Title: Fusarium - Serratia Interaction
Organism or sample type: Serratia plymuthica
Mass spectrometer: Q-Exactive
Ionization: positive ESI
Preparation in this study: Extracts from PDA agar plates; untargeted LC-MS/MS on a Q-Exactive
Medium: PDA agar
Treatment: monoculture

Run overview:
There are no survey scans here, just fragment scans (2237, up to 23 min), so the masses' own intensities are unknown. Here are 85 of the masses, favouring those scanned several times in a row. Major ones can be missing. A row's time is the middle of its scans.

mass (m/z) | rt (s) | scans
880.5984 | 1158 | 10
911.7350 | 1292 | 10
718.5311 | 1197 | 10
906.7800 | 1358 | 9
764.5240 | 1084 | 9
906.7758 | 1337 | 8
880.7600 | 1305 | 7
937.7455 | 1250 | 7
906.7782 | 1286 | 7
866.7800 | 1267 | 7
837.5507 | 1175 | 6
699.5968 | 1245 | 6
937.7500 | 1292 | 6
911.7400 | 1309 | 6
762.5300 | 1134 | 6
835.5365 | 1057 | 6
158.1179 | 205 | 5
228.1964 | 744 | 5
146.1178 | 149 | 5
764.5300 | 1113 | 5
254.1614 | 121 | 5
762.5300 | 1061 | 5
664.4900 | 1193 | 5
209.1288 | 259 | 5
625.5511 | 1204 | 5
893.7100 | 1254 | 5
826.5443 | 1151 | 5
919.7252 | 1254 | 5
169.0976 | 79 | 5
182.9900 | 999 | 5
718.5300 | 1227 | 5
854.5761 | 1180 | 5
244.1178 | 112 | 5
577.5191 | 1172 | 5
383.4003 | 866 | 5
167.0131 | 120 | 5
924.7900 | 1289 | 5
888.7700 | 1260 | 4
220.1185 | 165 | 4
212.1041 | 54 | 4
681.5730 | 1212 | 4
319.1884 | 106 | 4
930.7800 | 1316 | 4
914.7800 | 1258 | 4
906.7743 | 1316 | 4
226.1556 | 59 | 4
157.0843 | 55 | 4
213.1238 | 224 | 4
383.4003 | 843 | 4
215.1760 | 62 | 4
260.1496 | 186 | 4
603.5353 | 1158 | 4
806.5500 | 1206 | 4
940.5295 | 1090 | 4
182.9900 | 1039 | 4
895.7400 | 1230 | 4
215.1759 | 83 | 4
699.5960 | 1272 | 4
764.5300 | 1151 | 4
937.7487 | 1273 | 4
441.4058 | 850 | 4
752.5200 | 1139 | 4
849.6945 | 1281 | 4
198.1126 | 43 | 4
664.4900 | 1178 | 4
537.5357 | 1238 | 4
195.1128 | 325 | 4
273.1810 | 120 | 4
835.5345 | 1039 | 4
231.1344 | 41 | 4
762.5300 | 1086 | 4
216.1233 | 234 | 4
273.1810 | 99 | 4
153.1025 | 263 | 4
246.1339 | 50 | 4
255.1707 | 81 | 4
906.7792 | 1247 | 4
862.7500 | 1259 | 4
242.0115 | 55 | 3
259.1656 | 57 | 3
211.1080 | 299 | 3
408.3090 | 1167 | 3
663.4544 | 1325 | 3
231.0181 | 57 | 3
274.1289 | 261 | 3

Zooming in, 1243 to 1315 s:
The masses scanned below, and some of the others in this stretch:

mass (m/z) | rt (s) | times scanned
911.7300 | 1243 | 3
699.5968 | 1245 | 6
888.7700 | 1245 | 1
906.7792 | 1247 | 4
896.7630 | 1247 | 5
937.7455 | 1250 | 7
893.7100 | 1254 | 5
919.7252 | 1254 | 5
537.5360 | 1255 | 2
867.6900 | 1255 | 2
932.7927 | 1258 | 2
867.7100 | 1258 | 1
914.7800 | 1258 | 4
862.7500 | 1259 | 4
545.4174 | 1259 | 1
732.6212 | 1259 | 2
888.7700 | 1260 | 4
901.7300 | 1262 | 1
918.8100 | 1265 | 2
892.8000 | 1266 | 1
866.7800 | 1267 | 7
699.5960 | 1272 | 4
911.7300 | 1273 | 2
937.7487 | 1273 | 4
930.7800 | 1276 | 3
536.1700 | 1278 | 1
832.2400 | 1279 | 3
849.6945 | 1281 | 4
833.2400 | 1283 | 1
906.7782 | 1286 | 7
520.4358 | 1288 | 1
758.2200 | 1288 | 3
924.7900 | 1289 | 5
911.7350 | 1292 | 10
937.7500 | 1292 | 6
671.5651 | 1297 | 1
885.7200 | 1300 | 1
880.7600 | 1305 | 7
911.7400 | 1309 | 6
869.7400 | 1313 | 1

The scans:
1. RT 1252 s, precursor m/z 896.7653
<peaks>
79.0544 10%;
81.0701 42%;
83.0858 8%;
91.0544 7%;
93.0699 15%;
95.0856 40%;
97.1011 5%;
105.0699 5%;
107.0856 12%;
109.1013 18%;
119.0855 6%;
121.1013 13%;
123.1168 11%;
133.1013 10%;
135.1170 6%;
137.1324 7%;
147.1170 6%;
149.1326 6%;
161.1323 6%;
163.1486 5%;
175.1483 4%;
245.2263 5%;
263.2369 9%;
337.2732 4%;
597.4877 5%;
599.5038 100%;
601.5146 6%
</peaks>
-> C57H102NO6+; most likely C57H98O6 as [M+NH4]+. No structure assigned. Confidence 1.00. Likely class: Glycerolipids.
Peak assignments: 599.5038 = C39H67O4+; 597.4877 = C39H65O4+; 337.2732 = C21H37O3+; 263.2369 = C18H31O+; 245.2263 = C18H29+; 175.1483 = C13H19+; 163.1486 = C12H19+; 161.1323 = C12H17+; 149.1326 = C11H17+; 147.1170 = C11H15+; 137.1324 = C10H17+; 135.1170 = C10H15+; 133.1013 = C10H13+; 123.1168 = C9H15+; 121.1013 = C9H13+; 119.0855 = C9H11+; 109.1013 = C8H13+; 107.0856 = C8H11+; 105.0699 = C8H9+; 97.1011 = C7H13+; 95.0856 = C7H11+; 93.0699 = C7H9+; 91.0544 = C7H7+; 83.0858 = C6H11+; 81.0701 = C6H9+; 79.0544 = C6H7+

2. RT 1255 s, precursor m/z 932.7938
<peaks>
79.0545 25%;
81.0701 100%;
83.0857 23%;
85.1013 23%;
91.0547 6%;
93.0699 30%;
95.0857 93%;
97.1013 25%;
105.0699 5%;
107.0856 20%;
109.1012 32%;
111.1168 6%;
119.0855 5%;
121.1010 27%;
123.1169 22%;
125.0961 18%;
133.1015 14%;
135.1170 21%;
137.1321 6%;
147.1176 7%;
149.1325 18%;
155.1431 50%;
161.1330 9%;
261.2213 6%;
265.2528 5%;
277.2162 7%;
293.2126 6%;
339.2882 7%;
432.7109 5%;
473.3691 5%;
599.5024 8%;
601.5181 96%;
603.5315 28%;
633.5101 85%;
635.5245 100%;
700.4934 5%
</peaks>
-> C57H106NO8+; most likely C57H102O8 as [M+NH4]+. No structure assigned. Confidence 0.98. Likely class: Glycerolipids.
Peak assignments: 635.5245 = C39H71O6+; 633.5101 = C39H69O6+; 601.5181 = C39H69O4+; 599.5024 = C39H67O4+; 339.2882 = C21H39O3+; 293.2126 = C18H29O3+; 277.2162 = C18H29O2+; 265.2528 = C18H33O+; 261.2213 = C18H29O+; 161.1330 = C12H17+; 155.1431 = C10H19O+; 149.1325 = C11H17+; 147.1176 = C11H15+; 137.1321 = C10H17+; 135.1170 = C10H15+; 133.1015 = C10H13+; 125.0961 = C8H13O+; 123.1169 = C9H15+; 121.1010 = C9H13+; 119.0855 = C9H11+; 111.1168 = C8H15+; 109.1012 = C8H13+; 107.0856 = C8H11+; 105.0699 = C8H9+; 97.1013 = C7H13+; 95.0857 = C7H11+; 93.0699 = C7H9+; 91.0547 = C7H7+; 85.1013 = C6H13+; 83.0857 = C6H11+; 81.0701 = C6H9+; 79.0545 = C6H7+

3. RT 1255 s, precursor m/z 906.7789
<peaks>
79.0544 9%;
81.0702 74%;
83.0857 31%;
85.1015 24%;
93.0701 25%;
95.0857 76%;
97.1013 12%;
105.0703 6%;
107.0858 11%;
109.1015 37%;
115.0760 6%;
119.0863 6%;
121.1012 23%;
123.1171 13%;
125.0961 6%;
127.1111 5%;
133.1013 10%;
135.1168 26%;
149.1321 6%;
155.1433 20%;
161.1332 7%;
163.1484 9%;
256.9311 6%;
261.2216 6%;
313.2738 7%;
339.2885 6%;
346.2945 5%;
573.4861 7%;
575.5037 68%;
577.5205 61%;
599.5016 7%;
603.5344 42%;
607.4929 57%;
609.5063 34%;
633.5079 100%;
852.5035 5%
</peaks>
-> Formula C55H100O8 ([M+NH4]+), rings plus double bonds: 6. No structure assigned.
Peak assignments: 633.5079 = C39H69O6+; 609.5063 = C37H69O6+; 607.4929 = C37H67O6+; 603.5344 = C39H71O4+; 577.5205 = C37H69O4+; 575.5037 = C37H67O4+; 573.4861 = C37H65O4+; 346.2945 = C19H40NO4+; 339.2885 = C21H39O3+; 313.2738 = C19H37O3+; 261.2216 = C18H29O+; 163.1484 = C12H19+; 161.1332 = C12H17+; 155.1433 = C10H19O+; 149.1321 = C11H17+; 135.1168 = C10H15+; 133.1013 = C10H13+; 127.1111 = C8H15O+; 125.0961 = C8H13O+; 123.1171 = C9H15+; 121.1012 = C9H13+; 119.0863 = C9H11+; 115.0760 = C6H11O2+; 109.1015 = C8H13+; 107.0858 = C8H11+; 105.0703 = C8H9+; 97.1013 = C7H13+; 95.0857 = C7H11+; 93.0701 = C7H9+; 85.1015 = C6H13+; 83.0857 = C6H11+; 81.0702 = C6H9+; 79.0544 = C6H7+

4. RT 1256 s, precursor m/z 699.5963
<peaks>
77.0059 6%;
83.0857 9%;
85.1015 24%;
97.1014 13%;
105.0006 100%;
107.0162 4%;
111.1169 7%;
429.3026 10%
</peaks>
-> Ion formula probably C42H83O5S+. Confidence 0.58.
Ranked candidates for C42H82O5S [M+H]+: octadecyl 3-(3-octadecoxy-3-oxopropyl)sulfinylpropanoate, CCCCCCCCCCCCCCCCCCOC(=O)CCS(=O)CCC(=O)OCCCCCCCCCCCCCCCCCC: 0.23; CC(C)CCCCCCCCCCCCCCCOC(=O)CC[S+]([O-])CCC(=O)OCCCCCCCCCCCCCCCC(C)C (in silico): 0.03; something else: 0.74
Peak assignments: 429.3026 = C24H45O4S+; 111.1169 = C8H15+; 107.0162 = C3H7O2S+; 105.0006 = C3H5O2S+; 97.1014 = C7H13+; 85.1015 = C6H13+; 83.0857 = C6H11+; 77.0059 = C2H5OS+

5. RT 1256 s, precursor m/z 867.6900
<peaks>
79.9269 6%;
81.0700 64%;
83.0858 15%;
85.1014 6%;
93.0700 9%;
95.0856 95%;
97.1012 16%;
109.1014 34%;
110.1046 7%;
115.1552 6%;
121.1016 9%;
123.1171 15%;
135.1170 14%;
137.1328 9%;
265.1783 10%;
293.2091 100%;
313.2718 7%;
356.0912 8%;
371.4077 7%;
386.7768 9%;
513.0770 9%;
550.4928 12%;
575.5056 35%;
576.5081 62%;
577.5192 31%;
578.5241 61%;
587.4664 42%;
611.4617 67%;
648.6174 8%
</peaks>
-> Ion formula probably C53H96KO6+. Another ion of the same compound would help confirm this. Confidence 0.63.
Peak assignments: 611.4617 = C34H68KO6+; 587.4664 = C37H63O5+; 577.5192 = C37H69O4+; 575.5056 = C37H67O4+; 137.1328 = C10H17+; 135.1170 = C10H15+; 123.1171 = C9H15+; 121.1016 = C9H13+; 109.1014 = C8H13+; 97.1012 = C7H13+; 95.0856 = C7H11+; 93.0700 = C7H9+; 85.1014 = C6H13+; 83.0858 = C6H11+; 81.0700 = C6H9+

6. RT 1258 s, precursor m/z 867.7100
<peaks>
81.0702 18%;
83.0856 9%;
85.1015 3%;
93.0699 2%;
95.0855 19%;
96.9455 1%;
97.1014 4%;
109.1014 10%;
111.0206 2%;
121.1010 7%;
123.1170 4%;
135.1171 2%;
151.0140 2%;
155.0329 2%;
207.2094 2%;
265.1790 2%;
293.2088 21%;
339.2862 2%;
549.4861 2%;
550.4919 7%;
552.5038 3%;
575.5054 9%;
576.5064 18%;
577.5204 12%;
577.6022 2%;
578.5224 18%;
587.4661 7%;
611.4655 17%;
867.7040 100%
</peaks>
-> Ion formula probably C53H96NaO7+.
Peak assignments: 867.7040 = precursor; 611.4655 = C37H64NaO5+; 575.5054 = C37H67O4+; 339.2862 = C19H40NaO3+; 293.2088 = C16H30NaO3+; 135.1171 = C10H15+; 123.1170 = C9H15+; 121.1010 = C9H13+; 109.1014 = C8H13+; 97.1014 = C7H13+; 95.0855 = C7H11+; 93.0699 = C7H9+; 85.1015 = C6H13+; 83.0856 = C6H11+; 81.0702 = C6H9+

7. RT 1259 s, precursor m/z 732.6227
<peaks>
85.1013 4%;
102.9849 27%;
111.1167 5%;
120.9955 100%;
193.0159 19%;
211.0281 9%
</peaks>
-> Ion formula probably C42H86NO6S+. Confidence 0.68.
Ranked candidates for C42H82O6S [M+NH4]+: octadecyl 3-(3-octadecoxy-3-oxopropyl)sulfonylpropanoate, CCCCCCCCCCCCCCCCCCOC(=O)CCS(=O)(=O)CCC(=O)OCCCCCCCCCCCCCCCCCC: 0.14; something else: 0.86
Peak assignments: 211.0281 = C6H11O6S+; 120.9955 = C3H5O3S+; 111.1167 = C8H15+; 102.9849 = C3H3O2S+; 85.1013 = C6H13+

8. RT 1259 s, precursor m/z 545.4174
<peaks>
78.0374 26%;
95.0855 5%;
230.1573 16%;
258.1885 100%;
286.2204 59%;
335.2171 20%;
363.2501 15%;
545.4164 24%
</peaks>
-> Fragments with one fitting formula: 95.0855 C7H11+. Candidate ion formulas, none certain: C30H61N2O2S2+, score 0.09.

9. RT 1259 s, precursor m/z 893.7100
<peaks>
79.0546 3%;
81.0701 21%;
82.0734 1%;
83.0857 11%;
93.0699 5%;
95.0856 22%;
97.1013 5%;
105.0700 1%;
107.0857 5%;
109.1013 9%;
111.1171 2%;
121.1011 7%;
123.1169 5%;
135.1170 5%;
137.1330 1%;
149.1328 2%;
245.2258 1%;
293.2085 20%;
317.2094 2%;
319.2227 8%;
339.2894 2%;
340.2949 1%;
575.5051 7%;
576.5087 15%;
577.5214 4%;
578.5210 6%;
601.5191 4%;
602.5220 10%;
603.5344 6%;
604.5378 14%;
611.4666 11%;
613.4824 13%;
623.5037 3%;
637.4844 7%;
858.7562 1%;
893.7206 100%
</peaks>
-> Fragments with one fitting formula: 149.1328 C11H17+, 137.1330 C10H17+, 135.1170 C10H15+, 123.1169 C9H15+, 121.1011 C9H13+, 111.1171 C8H15+, 109.1013 C8H13+, 107.0857 C8H11+, 105.0700 C8H9+, 97.1013 C7H13+, 95.0856 C7H11+, 93.0699 C7H9+, 83.0857 C6H11+, 81.0701 C6H9+, 79.0546 C6H7+.

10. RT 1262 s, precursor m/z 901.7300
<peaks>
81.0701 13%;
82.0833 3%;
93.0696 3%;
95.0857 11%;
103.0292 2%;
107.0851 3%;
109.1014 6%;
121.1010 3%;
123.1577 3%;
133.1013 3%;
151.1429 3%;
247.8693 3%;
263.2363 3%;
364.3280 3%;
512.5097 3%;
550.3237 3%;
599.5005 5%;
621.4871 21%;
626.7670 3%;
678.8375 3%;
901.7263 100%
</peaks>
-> Ion formula probably C57H98NaO6+.
Peak assignments: 901.7263 = precursor; 550.3237 = C32H47NaO6+•; 133.1013 = C10H13+; 121.1010 = C9H13+; 109.1014 = C8H13+; 107.0851 = C8H11+; 95.0857 = C7H11+; 93.0696 = C7H9+; 81.0701 = C6H9+

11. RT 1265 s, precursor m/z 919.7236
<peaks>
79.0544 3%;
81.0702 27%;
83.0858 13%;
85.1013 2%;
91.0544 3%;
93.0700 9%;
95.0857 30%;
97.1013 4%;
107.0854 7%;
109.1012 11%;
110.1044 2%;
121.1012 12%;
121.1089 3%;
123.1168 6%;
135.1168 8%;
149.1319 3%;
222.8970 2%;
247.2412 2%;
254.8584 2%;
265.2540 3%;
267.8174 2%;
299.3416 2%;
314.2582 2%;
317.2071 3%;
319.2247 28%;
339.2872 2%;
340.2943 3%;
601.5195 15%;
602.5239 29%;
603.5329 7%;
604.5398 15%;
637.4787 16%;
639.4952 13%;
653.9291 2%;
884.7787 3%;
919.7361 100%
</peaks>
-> Fragments with one fitting formula: 149.1319 C11H17+, 135.1168 C10H15+, 123.1168 C9H15+, 121.1012 C9H13+, 109.1012 C8H13+, 107.0854 C8H11+, 97.1013 C7H13+, 95.0857 C7H11+, 93.0700 C7H9+, 91.0544 C7H7+, 85.1013 C6H13+, 83.0858 C6H11+, 81.0702 C6H9+, 79.0544 C6H7+.

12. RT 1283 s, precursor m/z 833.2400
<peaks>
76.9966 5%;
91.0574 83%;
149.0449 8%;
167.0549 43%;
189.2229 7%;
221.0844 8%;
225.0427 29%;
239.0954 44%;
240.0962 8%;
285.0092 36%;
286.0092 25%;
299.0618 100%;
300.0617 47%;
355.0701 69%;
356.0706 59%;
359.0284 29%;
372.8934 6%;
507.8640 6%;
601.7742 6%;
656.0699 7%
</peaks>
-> Likely siloxane background ion. Confidence 0.95.

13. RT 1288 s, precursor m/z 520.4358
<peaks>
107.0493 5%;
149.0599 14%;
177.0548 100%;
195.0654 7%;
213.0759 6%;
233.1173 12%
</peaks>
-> C32H58NO4+; most likely C32H54O4 as [M+NH4]+. No structure assigned. Confidence 0.94.
Peak assignments: 233.1173 = C14H17O3+; 195.0654 = C10H11O4+; 177.0548 = C10H9O3+; 149.0599 = C9H9O2+; 107.0493 = C7H7O+

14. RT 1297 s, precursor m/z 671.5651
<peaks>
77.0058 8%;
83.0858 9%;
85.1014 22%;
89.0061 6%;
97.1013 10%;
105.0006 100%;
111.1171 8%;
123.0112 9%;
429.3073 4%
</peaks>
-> Ion formula probably C40H79O5S+. Confidence 0.50.
Peak assignments: 123.0112 = C3H7O3S+; 111.1171 = C8H15+; 105.0006 = C3H5O2S+; 97.1013 = C7H13+; 89.0061 = C3H5OS+; 85.1014 = C6H13+; 83.0858 = C6H11+; 77.0058 = C2H5OS+

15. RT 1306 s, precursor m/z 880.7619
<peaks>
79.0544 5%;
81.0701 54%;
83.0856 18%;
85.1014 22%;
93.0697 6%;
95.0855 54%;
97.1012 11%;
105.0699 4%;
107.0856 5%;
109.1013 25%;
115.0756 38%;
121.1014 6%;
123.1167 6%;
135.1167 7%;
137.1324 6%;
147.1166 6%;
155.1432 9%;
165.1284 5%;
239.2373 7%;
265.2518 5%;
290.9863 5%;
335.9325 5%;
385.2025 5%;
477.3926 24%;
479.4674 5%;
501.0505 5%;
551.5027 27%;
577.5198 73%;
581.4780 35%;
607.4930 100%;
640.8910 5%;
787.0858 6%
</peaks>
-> C53H102NO8+; most likely C53H98O8 as [M+NH4]+. No structure assigned. Confidence 0.96. Likely class: Glycerolipids.
Peak assignments: 607.4930 = C37H67O6+; 581.4780 = C35H65O6+; 577.5198 = C37H69O4+; 551.5027 = C35H67O4+; 477.3926 = C30H53O4+; 265.2518 = C18H33O+; 239.2373 = C16H31O+; 165.1284 = C11H17O+; 155.1432 = C10H19O+; 147.1166 = C11H15+; 137.1324 = C10H17+; 135.1167 = C10H15+; 123.1167 = C9H15+; 121.1014 = C9H13+; 115.0756 = C6H11O2+; 109.1013 = C8H13+; 107.0856 = C8H11+; 105.0699 = C8H9+; 97.1012 = C7H13+; 95.0855 = C7H11+; 93.0697 = C7H9+; 85.1014 = C6H13+; 83.0856 = C6H11+; 81.0701 = C6H9+; 79.0544 = C6H7+

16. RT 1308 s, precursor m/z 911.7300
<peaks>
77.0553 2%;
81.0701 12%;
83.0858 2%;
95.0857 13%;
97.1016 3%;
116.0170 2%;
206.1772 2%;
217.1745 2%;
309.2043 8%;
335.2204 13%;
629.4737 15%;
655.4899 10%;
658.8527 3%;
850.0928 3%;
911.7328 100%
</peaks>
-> Ion formula probably C52H99N2O10+. Confidence 0.58.
Peak assignments: 911.7328 = precursor; 655.4899 = C36H67N2O8+; 629.4737 = C34H65N2O8+; 335.2204 = C20H31O4+; 309.2043 = C13H29N2O6+; 206.1772 = C13H22N2+•; 97.1016 = C7H13+; 95.0857 = C7H11+; 83.0858 = C6H11+; 81.0701 = C6H9+

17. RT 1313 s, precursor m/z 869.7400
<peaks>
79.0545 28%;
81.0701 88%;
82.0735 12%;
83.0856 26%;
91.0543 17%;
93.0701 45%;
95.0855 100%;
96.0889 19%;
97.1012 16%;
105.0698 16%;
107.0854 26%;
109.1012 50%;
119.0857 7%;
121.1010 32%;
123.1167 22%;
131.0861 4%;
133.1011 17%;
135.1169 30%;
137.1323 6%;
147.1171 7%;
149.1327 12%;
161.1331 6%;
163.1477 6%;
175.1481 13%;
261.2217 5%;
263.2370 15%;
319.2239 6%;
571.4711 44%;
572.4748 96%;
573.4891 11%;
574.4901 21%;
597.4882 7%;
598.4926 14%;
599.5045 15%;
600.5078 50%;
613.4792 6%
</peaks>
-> Ion formula probably C55H98NO6+.

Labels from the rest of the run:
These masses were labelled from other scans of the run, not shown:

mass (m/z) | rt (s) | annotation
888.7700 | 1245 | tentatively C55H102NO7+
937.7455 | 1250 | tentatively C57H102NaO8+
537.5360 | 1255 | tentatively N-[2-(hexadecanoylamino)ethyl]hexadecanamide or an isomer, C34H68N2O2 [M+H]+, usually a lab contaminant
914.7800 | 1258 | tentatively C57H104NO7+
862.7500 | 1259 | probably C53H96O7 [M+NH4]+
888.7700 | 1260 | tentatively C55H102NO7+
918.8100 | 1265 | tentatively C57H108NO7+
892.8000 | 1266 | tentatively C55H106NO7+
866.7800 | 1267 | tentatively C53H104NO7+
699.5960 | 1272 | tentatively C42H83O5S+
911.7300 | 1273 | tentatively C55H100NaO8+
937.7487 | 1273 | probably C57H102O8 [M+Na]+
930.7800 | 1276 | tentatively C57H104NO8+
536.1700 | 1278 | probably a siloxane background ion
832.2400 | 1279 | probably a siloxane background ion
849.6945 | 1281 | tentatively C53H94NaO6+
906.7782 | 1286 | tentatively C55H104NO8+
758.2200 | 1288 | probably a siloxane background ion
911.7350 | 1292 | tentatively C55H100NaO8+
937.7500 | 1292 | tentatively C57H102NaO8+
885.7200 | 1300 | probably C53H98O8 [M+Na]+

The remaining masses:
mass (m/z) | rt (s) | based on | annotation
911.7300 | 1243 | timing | probably [M+Na]+ of the molecule that gives 906.7792 (C55H100O8)
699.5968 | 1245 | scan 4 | tentatively C42H83O5S+
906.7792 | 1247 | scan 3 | probably C55H100O8 [M+NH4]+
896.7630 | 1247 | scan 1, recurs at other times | probably C57H98O6 [M+NH4]+ (perhaps background, or a peak's tail)
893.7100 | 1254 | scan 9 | unassigned
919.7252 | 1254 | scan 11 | unassigned
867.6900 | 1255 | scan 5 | tentatively C53H96KO6+
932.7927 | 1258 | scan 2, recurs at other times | probably C57H102O8 [M+NH4]+ (perhaps background, or a peak's tail)
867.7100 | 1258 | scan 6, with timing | probably [M+Na]+ of the molecule that gives 862.7500 (C53H96O7)
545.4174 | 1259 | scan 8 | unassigned
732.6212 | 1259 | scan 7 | tentatively C42H86NO6S+
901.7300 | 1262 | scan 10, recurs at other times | tentatively C57H98NaO6+ (perhaps background, or a peak's tail)
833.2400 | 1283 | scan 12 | probably a siloxane background ion
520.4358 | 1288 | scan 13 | probably C32H54O4 [M+NH4]+
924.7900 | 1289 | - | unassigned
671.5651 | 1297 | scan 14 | tentatively C40H79O5S+
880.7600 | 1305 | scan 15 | probably C53H98O8 [M+NH4]+
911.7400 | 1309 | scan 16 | tentatively C52H99N2O10+
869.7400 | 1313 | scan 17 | perhaps an isotope peak of C55H98NO6+

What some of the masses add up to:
- At 1247 s, 2 masses probably come from one molecule, C55H100O8: 906.7792 [M+NH4]+ and 911.7300 [M+Na]+.
- At 1259 s, 2 masses probably come from one molecule, C53H96O7: 862.7500 [M+NH4]+ and 867.7100 [M+Na]+.